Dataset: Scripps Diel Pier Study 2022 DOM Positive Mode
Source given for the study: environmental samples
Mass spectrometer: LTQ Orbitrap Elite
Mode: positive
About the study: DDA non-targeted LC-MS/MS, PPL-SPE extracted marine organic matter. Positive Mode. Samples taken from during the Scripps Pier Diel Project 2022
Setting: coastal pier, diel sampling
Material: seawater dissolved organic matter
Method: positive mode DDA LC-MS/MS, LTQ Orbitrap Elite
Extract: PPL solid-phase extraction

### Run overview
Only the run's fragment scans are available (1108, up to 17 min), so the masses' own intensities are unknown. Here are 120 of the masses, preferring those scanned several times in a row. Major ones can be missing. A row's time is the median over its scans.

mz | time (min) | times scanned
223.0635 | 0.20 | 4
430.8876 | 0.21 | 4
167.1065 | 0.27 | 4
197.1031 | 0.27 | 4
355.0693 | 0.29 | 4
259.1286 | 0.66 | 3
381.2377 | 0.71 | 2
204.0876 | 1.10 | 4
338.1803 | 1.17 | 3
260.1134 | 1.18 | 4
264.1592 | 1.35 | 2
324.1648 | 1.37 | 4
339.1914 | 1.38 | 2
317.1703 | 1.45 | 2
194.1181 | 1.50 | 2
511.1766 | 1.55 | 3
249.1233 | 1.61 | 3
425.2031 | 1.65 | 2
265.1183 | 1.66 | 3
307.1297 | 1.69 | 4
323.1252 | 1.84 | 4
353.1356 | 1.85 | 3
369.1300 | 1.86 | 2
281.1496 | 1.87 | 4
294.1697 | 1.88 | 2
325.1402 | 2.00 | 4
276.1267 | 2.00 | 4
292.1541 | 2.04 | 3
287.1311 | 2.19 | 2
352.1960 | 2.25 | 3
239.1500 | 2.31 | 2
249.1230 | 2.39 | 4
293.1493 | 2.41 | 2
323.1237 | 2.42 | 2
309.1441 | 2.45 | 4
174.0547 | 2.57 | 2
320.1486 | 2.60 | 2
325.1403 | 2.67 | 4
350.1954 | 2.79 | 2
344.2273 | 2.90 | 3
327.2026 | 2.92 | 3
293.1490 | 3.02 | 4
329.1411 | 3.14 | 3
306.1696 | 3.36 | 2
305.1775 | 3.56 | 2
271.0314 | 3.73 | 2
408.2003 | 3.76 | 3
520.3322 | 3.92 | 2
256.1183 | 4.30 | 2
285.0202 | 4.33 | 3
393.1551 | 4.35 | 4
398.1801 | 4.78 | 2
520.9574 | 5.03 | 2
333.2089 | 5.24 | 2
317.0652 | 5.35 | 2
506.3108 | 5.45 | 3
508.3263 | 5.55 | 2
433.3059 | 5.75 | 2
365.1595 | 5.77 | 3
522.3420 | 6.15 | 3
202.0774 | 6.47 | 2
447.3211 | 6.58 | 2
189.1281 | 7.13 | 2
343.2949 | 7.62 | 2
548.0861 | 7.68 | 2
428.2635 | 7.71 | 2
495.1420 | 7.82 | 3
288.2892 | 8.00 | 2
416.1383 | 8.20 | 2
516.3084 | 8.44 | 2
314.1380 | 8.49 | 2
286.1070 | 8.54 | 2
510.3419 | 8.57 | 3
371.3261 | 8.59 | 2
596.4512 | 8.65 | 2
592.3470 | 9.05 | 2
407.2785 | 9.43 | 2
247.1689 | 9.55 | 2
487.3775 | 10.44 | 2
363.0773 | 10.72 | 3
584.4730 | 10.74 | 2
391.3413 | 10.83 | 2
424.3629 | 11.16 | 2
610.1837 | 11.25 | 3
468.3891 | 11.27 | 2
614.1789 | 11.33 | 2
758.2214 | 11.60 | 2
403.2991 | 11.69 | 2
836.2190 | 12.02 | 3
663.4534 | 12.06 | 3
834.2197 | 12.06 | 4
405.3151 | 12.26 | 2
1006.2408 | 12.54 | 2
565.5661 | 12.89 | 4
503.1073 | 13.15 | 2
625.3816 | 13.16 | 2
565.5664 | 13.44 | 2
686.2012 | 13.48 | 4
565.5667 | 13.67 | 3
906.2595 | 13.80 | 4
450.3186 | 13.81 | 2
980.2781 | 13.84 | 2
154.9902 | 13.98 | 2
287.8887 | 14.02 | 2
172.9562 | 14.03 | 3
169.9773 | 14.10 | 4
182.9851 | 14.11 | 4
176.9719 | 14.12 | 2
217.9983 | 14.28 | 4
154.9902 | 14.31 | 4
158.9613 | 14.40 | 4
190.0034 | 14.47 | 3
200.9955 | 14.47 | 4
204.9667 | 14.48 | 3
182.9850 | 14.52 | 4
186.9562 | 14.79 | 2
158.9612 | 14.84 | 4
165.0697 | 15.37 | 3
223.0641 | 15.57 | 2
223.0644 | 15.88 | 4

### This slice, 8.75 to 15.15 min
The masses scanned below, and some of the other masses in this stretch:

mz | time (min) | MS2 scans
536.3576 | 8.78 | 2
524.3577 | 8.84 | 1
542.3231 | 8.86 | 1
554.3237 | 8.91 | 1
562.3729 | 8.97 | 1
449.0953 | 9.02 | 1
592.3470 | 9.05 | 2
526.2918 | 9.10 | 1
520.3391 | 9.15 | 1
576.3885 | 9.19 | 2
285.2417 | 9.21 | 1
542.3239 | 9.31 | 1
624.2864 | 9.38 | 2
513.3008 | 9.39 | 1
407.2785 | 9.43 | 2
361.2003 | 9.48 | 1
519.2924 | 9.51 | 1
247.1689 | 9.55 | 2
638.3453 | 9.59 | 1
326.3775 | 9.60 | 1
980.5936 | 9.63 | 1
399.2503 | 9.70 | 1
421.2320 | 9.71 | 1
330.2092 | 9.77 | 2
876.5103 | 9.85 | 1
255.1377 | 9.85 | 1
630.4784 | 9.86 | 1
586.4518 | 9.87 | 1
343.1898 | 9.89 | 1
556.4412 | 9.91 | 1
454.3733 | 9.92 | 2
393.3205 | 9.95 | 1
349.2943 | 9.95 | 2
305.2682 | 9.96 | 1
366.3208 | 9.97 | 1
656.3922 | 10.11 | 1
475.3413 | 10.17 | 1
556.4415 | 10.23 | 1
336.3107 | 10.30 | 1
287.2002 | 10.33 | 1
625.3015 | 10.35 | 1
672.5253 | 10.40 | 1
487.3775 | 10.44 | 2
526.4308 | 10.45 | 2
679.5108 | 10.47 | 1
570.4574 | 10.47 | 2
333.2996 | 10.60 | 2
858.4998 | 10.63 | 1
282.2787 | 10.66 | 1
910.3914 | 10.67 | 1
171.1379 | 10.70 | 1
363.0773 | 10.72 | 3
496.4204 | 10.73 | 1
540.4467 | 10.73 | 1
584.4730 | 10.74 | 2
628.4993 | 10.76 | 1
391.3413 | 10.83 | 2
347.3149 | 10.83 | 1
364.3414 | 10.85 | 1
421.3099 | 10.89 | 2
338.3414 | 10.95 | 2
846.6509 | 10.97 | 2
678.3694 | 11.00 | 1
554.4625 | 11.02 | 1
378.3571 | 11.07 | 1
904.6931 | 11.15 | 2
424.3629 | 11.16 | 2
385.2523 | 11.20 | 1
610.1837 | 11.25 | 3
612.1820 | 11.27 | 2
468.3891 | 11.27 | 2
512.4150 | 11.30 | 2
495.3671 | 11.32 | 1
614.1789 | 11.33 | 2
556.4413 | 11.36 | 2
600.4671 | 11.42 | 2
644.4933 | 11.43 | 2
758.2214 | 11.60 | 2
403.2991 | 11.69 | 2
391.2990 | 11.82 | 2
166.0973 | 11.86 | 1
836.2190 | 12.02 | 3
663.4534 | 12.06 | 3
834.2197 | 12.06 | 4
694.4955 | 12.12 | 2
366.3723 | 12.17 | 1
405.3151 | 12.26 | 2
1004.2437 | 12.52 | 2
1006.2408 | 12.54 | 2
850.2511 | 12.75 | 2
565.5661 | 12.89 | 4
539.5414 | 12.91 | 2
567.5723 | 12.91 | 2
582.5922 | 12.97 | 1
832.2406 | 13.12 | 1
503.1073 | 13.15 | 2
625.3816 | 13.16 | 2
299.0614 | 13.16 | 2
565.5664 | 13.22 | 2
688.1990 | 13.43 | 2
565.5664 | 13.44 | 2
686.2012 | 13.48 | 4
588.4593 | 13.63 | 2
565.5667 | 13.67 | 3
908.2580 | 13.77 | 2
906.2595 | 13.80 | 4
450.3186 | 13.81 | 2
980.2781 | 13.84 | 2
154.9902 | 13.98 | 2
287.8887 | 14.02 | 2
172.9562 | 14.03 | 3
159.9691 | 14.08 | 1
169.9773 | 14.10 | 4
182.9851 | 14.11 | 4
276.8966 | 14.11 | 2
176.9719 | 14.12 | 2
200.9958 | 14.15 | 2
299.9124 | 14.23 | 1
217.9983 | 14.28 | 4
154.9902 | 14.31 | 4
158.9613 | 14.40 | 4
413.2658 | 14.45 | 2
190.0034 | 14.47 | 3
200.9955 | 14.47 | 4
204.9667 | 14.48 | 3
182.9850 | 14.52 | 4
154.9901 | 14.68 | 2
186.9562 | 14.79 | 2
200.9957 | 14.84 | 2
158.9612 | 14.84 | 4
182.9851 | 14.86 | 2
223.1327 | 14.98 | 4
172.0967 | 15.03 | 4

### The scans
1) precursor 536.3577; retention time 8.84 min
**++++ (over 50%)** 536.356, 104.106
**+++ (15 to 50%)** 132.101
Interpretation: C30H50NO7+ fits the precursor's mass; [M+H]+ of C30H49NO7. Structure not assigned.

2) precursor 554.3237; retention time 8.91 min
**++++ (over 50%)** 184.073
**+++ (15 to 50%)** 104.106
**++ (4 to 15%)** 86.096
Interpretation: lysophosphatidylcholine; LPC 21:6; C29H48NO7P; [M+H]+.

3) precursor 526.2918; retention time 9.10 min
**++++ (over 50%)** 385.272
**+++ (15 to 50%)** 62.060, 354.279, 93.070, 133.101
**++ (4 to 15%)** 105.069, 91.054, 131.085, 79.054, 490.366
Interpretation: lysophosphatidylethanolamine; LPE 22:6; C27H44NO7P; [M+H]+.

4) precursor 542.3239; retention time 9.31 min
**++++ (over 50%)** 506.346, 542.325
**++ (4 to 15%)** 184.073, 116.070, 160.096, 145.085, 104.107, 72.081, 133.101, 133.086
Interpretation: Losses from the precursor: HCl to 506.346. Low-mass fragments fit 160.096 C7H14NO3+, 145.085 C7H13O3+, 116.070 C5H10NO2+, 104.107 C5H14NO+.

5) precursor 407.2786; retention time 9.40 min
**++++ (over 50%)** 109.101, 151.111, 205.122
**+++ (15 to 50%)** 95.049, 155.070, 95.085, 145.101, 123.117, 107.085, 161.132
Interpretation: Peaks explained: 151.111 C10H15O+, 109.101 C8H13+. Composition C24H39O5+; not identified further. Estimated probability 1.00.

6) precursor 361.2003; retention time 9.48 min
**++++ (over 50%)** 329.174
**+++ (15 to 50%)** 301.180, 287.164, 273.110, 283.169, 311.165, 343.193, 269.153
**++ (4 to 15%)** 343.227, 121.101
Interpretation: Losses from the precursor: CH4O to 329.174. Assigned ions: 329.174 C20H25O4+, 273.110 C16H17O4+, 269.153 C18H21O2+, 121.101 C9H13+. Ion C21H29O5+, likely [M+H]+ of C21H28O5; structure open. Estimated probability 0.72.

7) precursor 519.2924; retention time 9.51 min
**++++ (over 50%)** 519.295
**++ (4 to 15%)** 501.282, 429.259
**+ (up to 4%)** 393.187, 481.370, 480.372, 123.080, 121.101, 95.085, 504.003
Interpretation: Low-mass fragments fit 123.080 C8H11O+, 121.101 C9H13+, 95.085 C7H11+.

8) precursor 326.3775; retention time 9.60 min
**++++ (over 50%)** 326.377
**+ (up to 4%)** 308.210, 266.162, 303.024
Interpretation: Best ion formula, uncertain: C22H48N+.

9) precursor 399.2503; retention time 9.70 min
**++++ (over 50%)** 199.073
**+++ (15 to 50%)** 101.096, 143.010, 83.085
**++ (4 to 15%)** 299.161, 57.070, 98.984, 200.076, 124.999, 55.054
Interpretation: Peaks explained: 199.073 C6H16O5P+, 101.096 C6H13O+. Putatively Tri(butoxyethyl)phosphate (C18H39O7P, [M+H]+): CCCCOCCOP(=O)(OCCOCCCC)OCCOCCCC. Class: Organic acids and derivatives / Organic phosphoric acids and derivatives.

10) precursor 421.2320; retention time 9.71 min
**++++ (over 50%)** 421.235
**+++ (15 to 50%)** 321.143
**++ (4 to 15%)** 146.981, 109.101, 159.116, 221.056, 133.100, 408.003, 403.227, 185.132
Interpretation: Elutes with scan 9, and together they fit one molecule, C18H39O7P, as [M+H]+ there and [M+Na]+ here. Without that clue: Low-mass fragments fit 159.116 C12H15+, 109.101 C8H13+.

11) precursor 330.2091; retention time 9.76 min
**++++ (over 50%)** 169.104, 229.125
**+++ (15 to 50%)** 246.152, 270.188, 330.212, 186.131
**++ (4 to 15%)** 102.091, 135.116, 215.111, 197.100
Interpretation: Ion C17H32NO3S+, likely [M+H]+ of C17H31NO3S; structure open. Estimated probability 0.92.

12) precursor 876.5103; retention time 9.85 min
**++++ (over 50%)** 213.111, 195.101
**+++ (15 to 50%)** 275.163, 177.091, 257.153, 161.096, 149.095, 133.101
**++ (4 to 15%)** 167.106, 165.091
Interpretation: Likely pectenotoxin 2, CC1=CC(C)CC2(C)CCC(O2)C23CCC(C)(CC(O2)C2OC(C)(CC2=O)C(O)C2CCC4(CCCC(O4)C(C)C(=O)OC4CC(C5(O)OCCC(C)C5O)OC4C=C1)O2)O3 or a close isomer (C47H70O14, [M+NH4]+). Estimated probability 0.86.
Candidates for C47H70O14 [M+NH4]+, with the chance of each: pectenotoxin 2, CC1=CC(C)CC2(C)CCC(O2)C23CCC(C)(CC(O2)C2OC(C)(CC2=O)C(O)C2CCC4(CCCC(O4)C(C)C(=O)OC4CC(C5(O)OCCC(C)C5O)OC4C=C1)O2)O3 (33%); CC1=CC(C)CC2(C)CCC(O2)C23CCC(C)(CC(O2)C2OC(C)(CC2=O)C2OC4(CCCC(O4)C(C)C(=O)OC4CC(C5(O)OCCC(C)C5O)OC4C=C1)CCC2O)O3 (6%); not listed (61%)

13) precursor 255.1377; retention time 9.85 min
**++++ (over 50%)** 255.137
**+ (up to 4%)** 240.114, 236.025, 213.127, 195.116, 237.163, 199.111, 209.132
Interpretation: Composition C17H19O2+; not identified further. Estimated probability 0.98.
Candidates for C17H18O2 [M+H]+, with the chance of each: CC=C1C(=O)C(=C2C=C(C)CC(C)=C2)C(=O)C1=CC (11%); not listed (89%)

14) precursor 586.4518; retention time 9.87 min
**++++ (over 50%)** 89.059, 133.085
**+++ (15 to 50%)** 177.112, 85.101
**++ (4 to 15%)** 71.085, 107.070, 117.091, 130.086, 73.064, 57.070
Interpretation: Composition C29H64NO10+; not identified further. Estimated probability 1.00. Class: Organooxygen compounds.

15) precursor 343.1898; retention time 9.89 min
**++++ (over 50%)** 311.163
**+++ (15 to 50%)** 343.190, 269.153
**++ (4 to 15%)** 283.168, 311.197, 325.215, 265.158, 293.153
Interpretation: Composition C21H27O4+; not identified further. Estimated probability 1.00.

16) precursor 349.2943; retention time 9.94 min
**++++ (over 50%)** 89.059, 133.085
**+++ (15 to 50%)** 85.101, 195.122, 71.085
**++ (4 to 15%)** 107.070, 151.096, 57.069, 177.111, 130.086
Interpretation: Fragments: 195.122 C8H19O5+, 151.096 C6H15O4+, 107.070 C4H11O3+, 85.101 C6H13+, 71.085 C5H11+, 57.069 C4H9+. Ion C19H41O5+, likely [M+H]+ of C19H40O5; structure open. Estimated probability 0.97.

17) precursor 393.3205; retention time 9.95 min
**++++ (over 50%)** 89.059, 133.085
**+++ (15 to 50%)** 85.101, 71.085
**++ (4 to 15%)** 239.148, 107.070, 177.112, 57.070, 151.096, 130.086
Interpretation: Ion C21H45O6+, likely [M+H]+ of C21H44O6; structure open. Estimated probability 0.97.
Candidates for C21H44O6 [M+H]+, with the chance of each: 2-[2-[2-[2-(2-undecoxyethoxy)ethoxy]ethoxy]ethoxy]ethanol, CCCCCCCCCCCOCCOCCOCCOCCOCCO (43%); CCCCCCCC(C)CCOCCOCCOCCOCCOCCO (3%); CCCCCCC(C)CCCOCCOCCOCCOCCOCCO (3%); not listed (51%)

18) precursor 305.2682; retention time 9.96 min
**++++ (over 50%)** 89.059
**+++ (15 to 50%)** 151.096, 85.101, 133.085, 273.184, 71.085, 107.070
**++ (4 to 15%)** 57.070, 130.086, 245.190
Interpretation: Ion C17H37O4+, likely [M+H]+ of C17H36O4; structure open. Estimated probability 0.97. Class: Organooxygen compounds.
Candidates for C17H36O4 [M+H]+, with the chance of each: 2-[2-(2-undecoxyethoxy)ethoxy]ethanol, CCCCCCCCCCCOCCOCCOCCO (44%); not listed (56%)

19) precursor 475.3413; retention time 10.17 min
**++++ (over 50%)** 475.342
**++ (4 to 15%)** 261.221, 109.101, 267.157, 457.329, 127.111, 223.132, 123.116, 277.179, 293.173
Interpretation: Composition C29H47O5+; not identified further. Estimated probability 0.99.

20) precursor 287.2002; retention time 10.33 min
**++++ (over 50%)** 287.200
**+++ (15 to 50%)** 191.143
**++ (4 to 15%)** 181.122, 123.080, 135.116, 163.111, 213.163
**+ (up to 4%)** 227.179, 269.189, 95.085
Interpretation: Assigned ions: 191.143 C13H19O+, 181.122 C11H17O2+. Composition C19H27O2+; not identified further. Estimated probability 1.00.

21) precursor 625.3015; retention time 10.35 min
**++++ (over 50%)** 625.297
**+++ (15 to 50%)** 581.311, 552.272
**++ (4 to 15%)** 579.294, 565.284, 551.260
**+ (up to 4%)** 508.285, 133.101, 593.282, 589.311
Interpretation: Composition C36H41N4O6+; not identified further. Estimated probability 0.96. Class: Tetrapyrroles and derivatives.
Candidates for C36H40N4O6 [M+H]+, with the chance of each: C=Cc1c(C)c2cc3nc(c(CC(=O)OC)c4nc(cc5[nH]c(cc1[nH]2)c(C)c5CC)C(C)=C4C(=O)O)C(CCC(=O)OC)C3C (40%); C=Cc1c2[nH]c(c1C)C=c1[nH]c(c(C)c1CC(=O)O)=Cc1[nH]c(c(CCC(=O)OC)c1C)C=c1[nH]c(c(C)c1CCC(=O)OC)=C2 (in silico) (3%); not listed (57%)

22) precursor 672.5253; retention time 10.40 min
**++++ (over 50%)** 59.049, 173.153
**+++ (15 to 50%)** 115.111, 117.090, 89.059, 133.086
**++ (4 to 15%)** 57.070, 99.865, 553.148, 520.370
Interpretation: Ion C34H74NO11+, likely [M+NH4]+ of C34H70O11; structure open. Estimated probability 0.94. Class: Organooxygen compounds.
Candidates for C34H70O11 [M+NH4]+, with the chance of each: CCCCOC(C)COC(C)COC(C)COC(C)COC(C)COC(C)COC(C)COC(C)COC(C)COC(C)CO (20%); CCCCOCC(C)OCC(C)OCC(C)OCC(C)OCC(C)OCC(C)OCC(C)OCC(C)OCC(C)OCC(C)O (in silico) (18%); not listed (62%)

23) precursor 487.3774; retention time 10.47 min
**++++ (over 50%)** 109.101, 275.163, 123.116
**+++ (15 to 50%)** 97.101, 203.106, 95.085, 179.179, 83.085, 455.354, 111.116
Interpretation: Composition C31H51O4+; not identified further. Estimated probability 1.00.

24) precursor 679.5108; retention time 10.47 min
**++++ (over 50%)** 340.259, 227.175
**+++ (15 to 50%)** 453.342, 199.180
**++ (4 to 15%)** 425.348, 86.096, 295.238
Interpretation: Composition C36H67N6O6+; not identified further. Estimated probability 0.99. Class: Carboxylic acids and derivatives.

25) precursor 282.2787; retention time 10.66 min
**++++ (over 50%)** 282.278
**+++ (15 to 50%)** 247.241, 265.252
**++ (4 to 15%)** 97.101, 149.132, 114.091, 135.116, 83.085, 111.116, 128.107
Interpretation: Composition C18H36NO+; not identified further. Estimated probability 1.00. Class: Fatty Acyls.

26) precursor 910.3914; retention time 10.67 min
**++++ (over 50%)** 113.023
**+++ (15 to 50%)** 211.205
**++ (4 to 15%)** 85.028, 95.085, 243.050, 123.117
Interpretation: Low-mass fragments fit 113.023 C5H5O3+, 95.085 C7H11+, 85.028 C4H5O2+.

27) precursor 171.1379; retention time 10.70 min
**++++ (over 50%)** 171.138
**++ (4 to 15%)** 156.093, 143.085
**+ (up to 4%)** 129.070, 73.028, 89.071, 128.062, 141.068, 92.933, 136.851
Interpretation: Ion C10H19O2+, likely [M+H]+ of C10H18O2; structure open.

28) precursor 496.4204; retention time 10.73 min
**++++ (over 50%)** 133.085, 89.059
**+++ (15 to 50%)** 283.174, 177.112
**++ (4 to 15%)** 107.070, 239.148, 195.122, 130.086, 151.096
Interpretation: Ion C26H58NO7+, likely [M+NH4]+ of C26H54O7; structure open. Estimated probability 0.91.

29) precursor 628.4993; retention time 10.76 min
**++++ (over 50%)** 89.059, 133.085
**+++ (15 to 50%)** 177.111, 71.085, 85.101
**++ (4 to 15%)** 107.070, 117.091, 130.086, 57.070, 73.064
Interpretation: Composition C32H70NO10+; not identified further. Estimated probability 0.99. Class: Organooxygen compounds.

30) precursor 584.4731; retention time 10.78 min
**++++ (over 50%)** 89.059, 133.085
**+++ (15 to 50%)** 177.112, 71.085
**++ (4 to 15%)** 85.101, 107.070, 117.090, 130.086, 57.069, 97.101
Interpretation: Composition C30H66NO9+; not identified further. Estimated probability 0.97. Class: Organooxygen compounds.

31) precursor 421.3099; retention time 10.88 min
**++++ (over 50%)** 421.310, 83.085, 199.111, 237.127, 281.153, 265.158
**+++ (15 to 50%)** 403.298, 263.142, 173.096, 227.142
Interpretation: Assigned ions: 281.153 C19H21O2+, 237.127 C17H17O+, 199.111 C14H15O+, 83.085 C6H11+. Composition C29H41O2+; not identified further. Estimated probability 0.94.

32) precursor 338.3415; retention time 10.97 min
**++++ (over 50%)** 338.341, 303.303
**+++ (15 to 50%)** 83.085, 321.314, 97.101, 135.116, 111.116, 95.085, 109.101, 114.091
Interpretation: Assigned ions: 321.314 C22H41O+, 303.303 C22H39+, 97.101 C7H13+, 83.085 C6H11+. Ion C22H44NO+, likely [M+H]+ of C22H43NO; structure open. Estimated probability 0.98. Class: Fatty Acyls.

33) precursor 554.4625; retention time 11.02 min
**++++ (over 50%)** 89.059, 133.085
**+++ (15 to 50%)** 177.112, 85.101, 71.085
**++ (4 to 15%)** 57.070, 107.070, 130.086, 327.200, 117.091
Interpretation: Ion C29H64NO8+, likely [M+NH4]+ of C29H60O8; structure open. Estimated probability 0.95. Class: Organooxygen compounds.
Candidates for C29H60O8 [M+NH4]+, with the chance of each: CCCCCCCCCCCCCCCOCCOCCOCCOCCOCCOCCOCCO (48%); not listed (52%)

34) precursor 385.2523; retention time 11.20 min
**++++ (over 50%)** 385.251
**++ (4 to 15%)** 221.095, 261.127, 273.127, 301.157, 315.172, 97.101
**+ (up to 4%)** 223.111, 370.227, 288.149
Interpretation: Peaks explained: 273.127 C20H17O+, 261.127 C19H17O+, 221.095 C16H13O+. The ion is best explained as C28H33O+.

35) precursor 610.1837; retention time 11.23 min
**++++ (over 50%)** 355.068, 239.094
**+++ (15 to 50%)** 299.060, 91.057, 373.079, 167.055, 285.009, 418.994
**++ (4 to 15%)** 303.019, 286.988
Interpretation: Likely siloxane background ion. Estimated probability 0.95.

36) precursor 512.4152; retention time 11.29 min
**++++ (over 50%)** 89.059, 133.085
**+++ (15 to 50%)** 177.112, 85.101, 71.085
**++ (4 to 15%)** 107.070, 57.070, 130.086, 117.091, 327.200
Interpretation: Assigned ions: 177.112 C8H17O4+, 133.085 C6H13O3+, 107.070 C4H11O3+, 89.059 C4H9O2+, 85.101 C6H13+, 71.085 C5H11+. Composition C26H58NO8+; not identified further. Estimated probability 0.99.

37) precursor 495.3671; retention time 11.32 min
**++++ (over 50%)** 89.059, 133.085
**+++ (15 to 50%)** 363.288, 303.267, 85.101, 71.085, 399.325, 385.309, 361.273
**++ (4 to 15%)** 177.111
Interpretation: Assigned ions: 399.325 C27H43O2+, 385.309 C26H41O2+, 363.288 C23H39O3+, 303.267 C21H35O+, 85.101 C6H13+, 71.085 C5H11+. Ion C29H51O6+, likely [M+H]+ of C29H50O6; structure open. Estimated probability 0.94.

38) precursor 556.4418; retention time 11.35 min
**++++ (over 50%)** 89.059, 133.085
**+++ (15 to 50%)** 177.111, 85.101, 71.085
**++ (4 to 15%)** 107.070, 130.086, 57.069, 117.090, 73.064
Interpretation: Assigned product ions: 133.085 C6H13O3+, 89.059 C4H9O2+. Composition C28H62NO9+; not identified further. Estimated probability 1.00.

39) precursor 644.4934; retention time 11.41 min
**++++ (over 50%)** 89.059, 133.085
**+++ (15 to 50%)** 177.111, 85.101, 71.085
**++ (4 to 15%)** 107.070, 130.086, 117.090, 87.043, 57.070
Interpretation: Ion C32H70NO11+, likely [M+NH4]+ of C32H66O11; structure open. Estimated probability 0.97.
Candidates for C32H66O11 [M+NH4]+, with the chance of each: CCCCCCCCCCCCOCCOCCOCCOCCOCCOCCOCCOCCOCCOCCO (53%); not listed (47%)

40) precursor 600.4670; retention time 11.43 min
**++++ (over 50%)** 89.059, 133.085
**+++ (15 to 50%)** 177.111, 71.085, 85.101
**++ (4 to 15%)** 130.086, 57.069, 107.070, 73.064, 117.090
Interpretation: Assigned ions: 133.085 C6H13O3+, 89.059 C4H9O2+. Composition C30H66NO10+; not identified further. Estimated probability 1.00. Class: Organooxygen compounds.

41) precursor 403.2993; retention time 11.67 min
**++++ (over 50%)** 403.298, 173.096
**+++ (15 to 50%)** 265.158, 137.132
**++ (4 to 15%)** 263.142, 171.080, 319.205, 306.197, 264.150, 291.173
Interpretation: Fragment formulas: 265.158 C19H21O+, 173.096 C12H13O+. Precursor ion composition C29H39O+; no structure assigned.

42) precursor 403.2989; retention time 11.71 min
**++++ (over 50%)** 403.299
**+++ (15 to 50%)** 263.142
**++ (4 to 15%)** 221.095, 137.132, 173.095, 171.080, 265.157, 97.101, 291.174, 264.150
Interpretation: Level 4: C29H39O+.

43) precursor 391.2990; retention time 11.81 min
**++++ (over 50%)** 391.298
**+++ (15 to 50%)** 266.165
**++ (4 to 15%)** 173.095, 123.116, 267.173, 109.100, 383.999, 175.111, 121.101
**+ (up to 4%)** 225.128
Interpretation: Best ion formula, uncertain: C28H39O+. Estimated probability 0.84.

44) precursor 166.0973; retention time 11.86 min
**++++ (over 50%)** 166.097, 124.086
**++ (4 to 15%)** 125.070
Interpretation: Ion C8H12N3O+, likely [M+H]+ of C8H11N3O; structure open. Estimated probability 1.00. Class: Organonitrogen compounds.
Candidates for C8H11N3O [M+H]+, with the chance of each: N-(4,6-dimethylpyrimidin-2-yl)acetamide, CC(=O)Nc1nc(C)cc(C)n1 (5%); N-(2,5-dimethylpyrimidin-4-yl)acetamide, CC(=O)Nc1nc(C)ncc1C (in silico) (5%); not listed (90%)

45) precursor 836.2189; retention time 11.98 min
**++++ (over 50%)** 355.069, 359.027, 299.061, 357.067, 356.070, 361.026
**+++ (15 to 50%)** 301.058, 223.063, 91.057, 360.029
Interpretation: Likely siloxane background ion. Estimated probability 0.95.

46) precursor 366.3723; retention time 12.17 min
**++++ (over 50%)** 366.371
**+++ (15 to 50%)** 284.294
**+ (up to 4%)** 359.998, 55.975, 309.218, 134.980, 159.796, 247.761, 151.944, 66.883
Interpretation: Best ion formula, uncertain: C24H48NO+. Estimated probability 0.78.
Candidates for C24H47NO [M+H]+, with the chance of each: N-cyclohexyloctadecanamide, CCCCCCCCCCCCCCCCCC(=O)NC1CCCCC1 (14%); not listed (86%)

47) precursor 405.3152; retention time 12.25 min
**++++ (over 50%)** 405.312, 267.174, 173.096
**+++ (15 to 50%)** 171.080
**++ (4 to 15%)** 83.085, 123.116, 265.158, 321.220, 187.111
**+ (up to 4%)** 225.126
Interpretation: Fragments: 267.174 C19H23O+, 173.096 C12H13O+. Best ion formula, uncertain: C29H41O+. Estimated probability 0.71. Class: Steroids and steroid derivatives.

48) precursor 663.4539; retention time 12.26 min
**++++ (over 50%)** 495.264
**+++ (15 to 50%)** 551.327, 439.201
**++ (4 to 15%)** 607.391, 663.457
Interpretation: C42H63O4P, seen as [M+H]+. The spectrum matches Tris(2,4-di-tert-butylphenyl)phosphate, c1(C(C)(C)C)ccc(OP(=O)(Oc2ccc(C(C)(C)C)cc2C(C)(C)C)Oc2ccc(C(C)(C)C)cc2C(C)(C)C)c(C(C)(C)C)c1 (MSI level 2).

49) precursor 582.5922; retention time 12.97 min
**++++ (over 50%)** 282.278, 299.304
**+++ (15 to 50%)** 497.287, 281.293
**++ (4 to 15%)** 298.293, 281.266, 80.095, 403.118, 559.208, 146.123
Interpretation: Composition C36H76N3O2+; not identified further. This ion alone may not settle the call. Estimated probability 0.98.

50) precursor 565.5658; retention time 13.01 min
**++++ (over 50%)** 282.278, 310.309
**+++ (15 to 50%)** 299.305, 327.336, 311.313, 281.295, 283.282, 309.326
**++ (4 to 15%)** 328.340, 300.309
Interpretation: Likely N-[2-(hexadecanoylamino)ethyl]octadecanamide, CCCCCCCCCCCCCCCCCC(=O)NCCNC(=O)CCCCCCCCCCCCCCC or a close isomer (C36H72N2O2, [M+H]+). Estimated probability 0.73.

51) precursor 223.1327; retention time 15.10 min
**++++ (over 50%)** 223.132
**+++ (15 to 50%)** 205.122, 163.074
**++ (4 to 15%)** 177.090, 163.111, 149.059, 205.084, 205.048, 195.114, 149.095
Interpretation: Composition C13H19O3+; not identified further. Estimated probability 0.99.

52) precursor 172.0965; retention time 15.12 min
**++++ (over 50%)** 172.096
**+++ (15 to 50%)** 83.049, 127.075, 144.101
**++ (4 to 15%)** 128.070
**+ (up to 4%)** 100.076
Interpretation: Assigned ions: 144.101 C7H14NO2+, 128.070 C6H10NO2+, 127.075 C7H11O2+, 100.076 C5H10NO+, 83.049 C5H7O+. Best ion formula, uncertain: C8H14NO3+. Estimated probability 0.85.

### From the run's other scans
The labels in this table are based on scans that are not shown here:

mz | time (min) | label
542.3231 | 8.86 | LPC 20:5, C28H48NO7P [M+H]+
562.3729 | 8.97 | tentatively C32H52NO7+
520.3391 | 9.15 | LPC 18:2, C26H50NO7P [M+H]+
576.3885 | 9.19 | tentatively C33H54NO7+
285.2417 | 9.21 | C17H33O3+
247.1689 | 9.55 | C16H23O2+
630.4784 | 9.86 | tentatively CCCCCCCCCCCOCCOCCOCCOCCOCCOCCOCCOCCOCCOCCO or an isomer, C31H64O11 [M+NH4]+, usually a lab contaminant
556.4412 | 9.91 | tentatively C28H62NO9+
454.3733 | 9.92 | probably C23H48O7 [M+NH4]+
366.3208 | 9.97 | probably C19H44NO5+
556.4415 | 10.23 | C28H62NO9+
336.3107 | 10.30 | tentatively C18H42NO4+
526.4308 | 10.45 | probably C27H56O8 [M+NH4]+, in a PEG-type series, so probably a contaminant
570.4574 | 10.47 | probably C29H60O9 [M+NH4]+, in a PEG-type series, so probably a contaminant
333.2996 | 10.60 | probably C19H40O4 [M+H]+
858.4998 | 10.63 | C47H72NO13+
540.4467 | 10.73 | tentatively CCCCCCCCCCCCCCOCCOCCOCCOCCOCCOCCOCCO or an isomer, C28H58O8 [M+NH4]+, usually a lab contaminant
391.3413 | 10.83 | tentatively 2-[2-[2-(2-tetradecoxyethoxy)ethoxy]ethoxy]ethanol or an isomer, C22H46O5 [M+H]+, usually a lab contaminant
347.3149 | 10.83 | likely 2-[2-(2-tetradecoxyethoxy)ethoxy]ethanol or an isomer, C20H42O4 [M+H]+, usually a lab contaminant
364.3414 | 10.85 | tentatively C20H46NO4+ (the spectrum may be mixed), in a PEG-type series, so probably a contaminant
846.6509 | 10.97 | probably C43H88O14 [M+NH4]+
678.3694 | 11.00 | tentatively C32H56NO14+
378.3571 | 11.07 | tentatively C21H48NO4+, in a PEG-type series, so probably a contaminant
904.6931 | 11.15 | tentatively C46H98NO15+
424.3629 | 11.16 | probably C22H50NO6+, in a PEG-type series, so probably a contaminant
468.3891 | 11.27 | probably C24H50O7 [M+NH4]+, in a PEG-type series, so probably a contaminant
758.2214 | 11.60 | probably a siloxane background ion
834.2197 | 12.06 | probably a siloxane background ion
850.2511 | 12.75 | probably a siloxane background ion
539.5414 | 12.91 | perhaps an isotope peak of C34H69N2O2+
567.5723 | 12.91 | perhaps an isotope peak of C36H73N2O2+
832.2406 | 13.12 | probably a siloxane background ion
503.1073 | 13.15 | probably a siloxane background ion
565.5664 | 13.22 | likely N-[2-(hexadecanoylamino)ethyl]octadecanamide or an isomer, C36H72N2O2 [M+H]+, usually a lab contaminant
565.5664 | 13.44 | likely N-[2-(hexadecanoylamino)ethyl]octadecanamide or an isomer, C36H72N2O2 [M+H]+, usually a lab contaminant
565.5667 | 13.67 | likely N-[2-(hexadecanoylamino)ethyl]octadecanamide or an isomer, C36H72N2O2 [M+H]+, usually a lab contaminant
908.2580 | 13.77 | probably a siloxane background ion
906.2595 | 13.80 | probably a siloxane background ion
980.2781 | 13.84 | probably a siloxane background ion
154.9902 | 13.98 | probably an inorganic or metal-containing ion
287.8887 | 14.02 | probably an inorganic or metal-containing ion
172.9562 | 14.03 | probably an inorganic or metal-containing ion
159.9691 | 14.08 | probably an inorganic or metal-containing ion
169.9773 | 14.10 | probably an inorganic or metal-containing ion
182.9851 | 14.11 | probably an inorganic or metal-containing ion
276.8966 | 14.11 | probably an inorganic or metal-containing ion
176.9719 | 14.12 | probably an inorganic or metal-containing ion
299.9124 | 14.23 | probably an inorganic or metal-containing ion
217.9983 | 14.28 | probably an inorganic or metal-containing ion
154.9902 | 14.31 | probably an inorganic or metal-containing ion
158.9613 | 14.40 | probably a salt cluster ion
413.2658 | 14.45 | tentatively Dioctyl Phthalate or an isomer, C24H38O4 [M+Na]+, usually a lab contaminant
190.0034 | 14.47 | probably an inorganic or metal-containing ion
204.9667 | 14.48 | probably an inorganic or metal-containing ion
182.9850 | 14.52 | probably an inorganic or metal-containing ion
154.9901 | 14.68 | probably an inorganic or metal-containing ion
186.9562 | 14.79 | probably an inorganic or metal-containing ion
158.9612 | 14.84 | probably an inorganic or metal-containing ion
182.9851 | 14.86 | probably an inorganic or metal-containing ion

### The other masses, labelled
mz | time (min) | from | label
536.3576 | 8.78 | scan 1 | probably C30H49NO7 [M+H]+
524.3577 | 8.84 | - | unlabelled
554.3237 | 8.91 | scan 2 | LPC 21:6, C29H48NO7P [M+H]+
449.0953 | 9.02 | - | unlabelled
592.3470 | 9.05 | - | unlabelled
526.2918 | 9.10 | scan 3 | LPE 22:6, C27H44NO7P [M+H]+
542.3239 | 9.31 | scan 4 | unlabelled
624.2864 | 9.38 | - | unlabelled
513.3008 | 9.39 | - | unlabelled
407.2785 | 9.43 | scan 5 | C24H39O5+
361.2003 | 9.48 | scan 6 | probably C21H28O5 [M+H]+
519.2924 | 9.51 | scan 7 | unlabelled
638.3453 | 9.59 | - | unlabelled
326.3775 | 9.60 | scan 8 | tentatively C22H48N+
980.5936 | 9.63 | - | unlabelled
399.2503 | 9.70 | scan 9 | putatively Tri(butoxyethyl)phosphate, C18H39O7P [M+H]+, usually a lab contaminant
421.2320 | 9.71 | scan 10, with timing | probably [M+Na]+ of the molecule that gives 399.2503 (putatively Tri(butoxyethyl)phosphate), usually a lab contaminant
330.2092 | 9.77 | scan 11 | probably C17H31NO3S [M+H]+
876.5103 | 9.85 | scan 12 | likely pectenotoxin 2 or an isomer, C47H70O14 [M+NH4]+
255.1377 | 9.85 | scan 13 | C17H19O2+
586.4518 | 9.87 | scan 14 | C29H64NO10+
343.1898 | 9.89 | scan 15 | C21H27O4+
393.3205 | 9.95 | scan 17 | probably C21H44O6 [M+H]+
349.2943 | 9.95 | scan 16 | probably C19H40O5 [M+H]+
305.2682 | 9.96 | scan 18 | probably C17H36O4 [M+H]+
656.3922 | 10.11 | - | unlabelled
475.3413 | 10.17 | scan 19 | C29H47O5+
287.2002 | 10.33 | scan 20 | C19H27O2+
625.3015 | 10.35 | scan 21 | C36H41N4O6+
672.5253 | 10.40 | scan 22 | probably C34H70O11 [M+NH4]+, in a PEG-type series, so probably a contaminant
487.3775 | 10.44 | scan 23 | C31H51O4+
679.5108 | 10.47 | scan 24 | C36H67N6O6+
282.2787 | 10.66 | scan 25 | C18H36NO+
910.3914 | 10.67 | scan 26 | unlabelled
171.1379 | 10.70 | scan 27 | probably C10H18O2 [M+H]+
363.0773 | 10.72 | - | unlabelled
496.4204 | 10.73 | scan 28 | probably C26H54O7 [M+NH4]+, in a PEG-type series, so probably a contaminant
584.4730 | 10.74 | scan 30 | C30H66NO9+, in a PEG-type series, so probably a contaminant
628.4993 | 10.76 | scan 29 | C32H70NO10+, in a PEG-type series, so probably a contaminant
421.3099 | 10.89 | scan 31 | C29H41O2+
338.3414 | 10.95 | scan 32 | probably C22H43NO [M+H]+
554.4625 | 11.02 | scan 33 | probably C29H60O8 [M+NH4]+, in a PEG-type series, so probably a contaminant
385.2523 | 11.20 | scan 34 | C28H33O+
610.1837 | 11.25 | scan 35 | probably a siloxane background ion
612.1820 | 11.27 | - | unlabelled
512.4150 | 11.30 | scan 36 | C26H58NO8+, in a PEG-type series, so probably a contaminant
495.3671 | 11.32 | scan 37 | probably C29H50O6 [M+H]+
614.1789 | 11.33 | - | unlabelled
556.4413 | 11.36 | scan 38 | C28H62NO9+, in a PEG-type series, so probably a contaminant
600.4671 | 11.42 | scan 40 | C30H66NO10+, in a PEG-type series, so probably a contaminant
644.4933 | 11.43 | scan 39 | probably C32H66O11 [M+NH4]+, in a PEG-type series, so probably a contaminant
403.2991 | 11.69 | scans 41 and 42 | C29H39O+
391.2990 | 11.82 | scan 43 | tentatively C28H39O+
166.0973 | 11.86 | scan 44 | probably C8H11N3O [M+H]+
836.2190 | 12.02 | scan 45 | probably a siloxane background ion
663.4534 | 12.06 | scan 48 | putatively Tris(2,4-di-tert-butylphenyl)phosphate, C42H63O4P [M+H]+, usually a lab contaminant
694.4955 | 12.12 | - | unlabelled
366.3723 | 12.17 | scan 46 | tentatively C24H48NO+
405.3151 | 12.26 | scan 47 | tentatively C29H41O+
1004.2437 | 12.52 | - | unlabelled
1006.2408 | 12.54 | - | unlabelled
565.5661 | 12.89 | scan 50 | likely N-[2-(hexadecanoylamino)ethyl]octadecanamide or an isomer, C36H72N2O2 [M+H]+, usually a lab contaminant
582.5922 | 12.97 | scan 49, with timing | probably [M+NH4]+ of the molecule that gives 565.5661 (likely N-[2-(hexadecanoylamino)ethyl]octadecanamide or an isomer), usually a lab contaminant
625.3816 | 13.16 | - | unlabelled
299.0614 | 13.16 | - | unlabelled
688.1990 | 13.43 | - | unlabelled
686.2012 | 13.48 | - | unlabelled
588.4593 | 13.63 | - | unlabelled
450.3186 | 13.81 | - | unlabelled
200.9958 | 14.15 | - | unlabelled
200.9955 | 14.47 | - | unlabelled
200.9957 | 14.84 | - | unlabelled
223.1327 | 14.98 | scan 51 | C13H19O3+
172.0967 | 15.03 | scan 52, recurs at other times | tentatively C8H14NO3+ (perhaps background, or a peak's tail)

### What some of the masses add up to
- At 9.70 min, 2 masses probably come from one molecule, putatively Tri(butoxyethyl)phosphate (C18H39O7P), usually a lab contaminant: 399.2503 [M+H]+ and 421.2320 [M+Na]+.
- At 12.89 min, 2 masses probably come from one molecule, likely N-[2-(hexadecanoylamino)ethyl]octadecanamide or an isomer (C36H72N2O2), usually a lab contaminant: 565.5661 [M+H]+ and 582.5922 [M+NH4]+.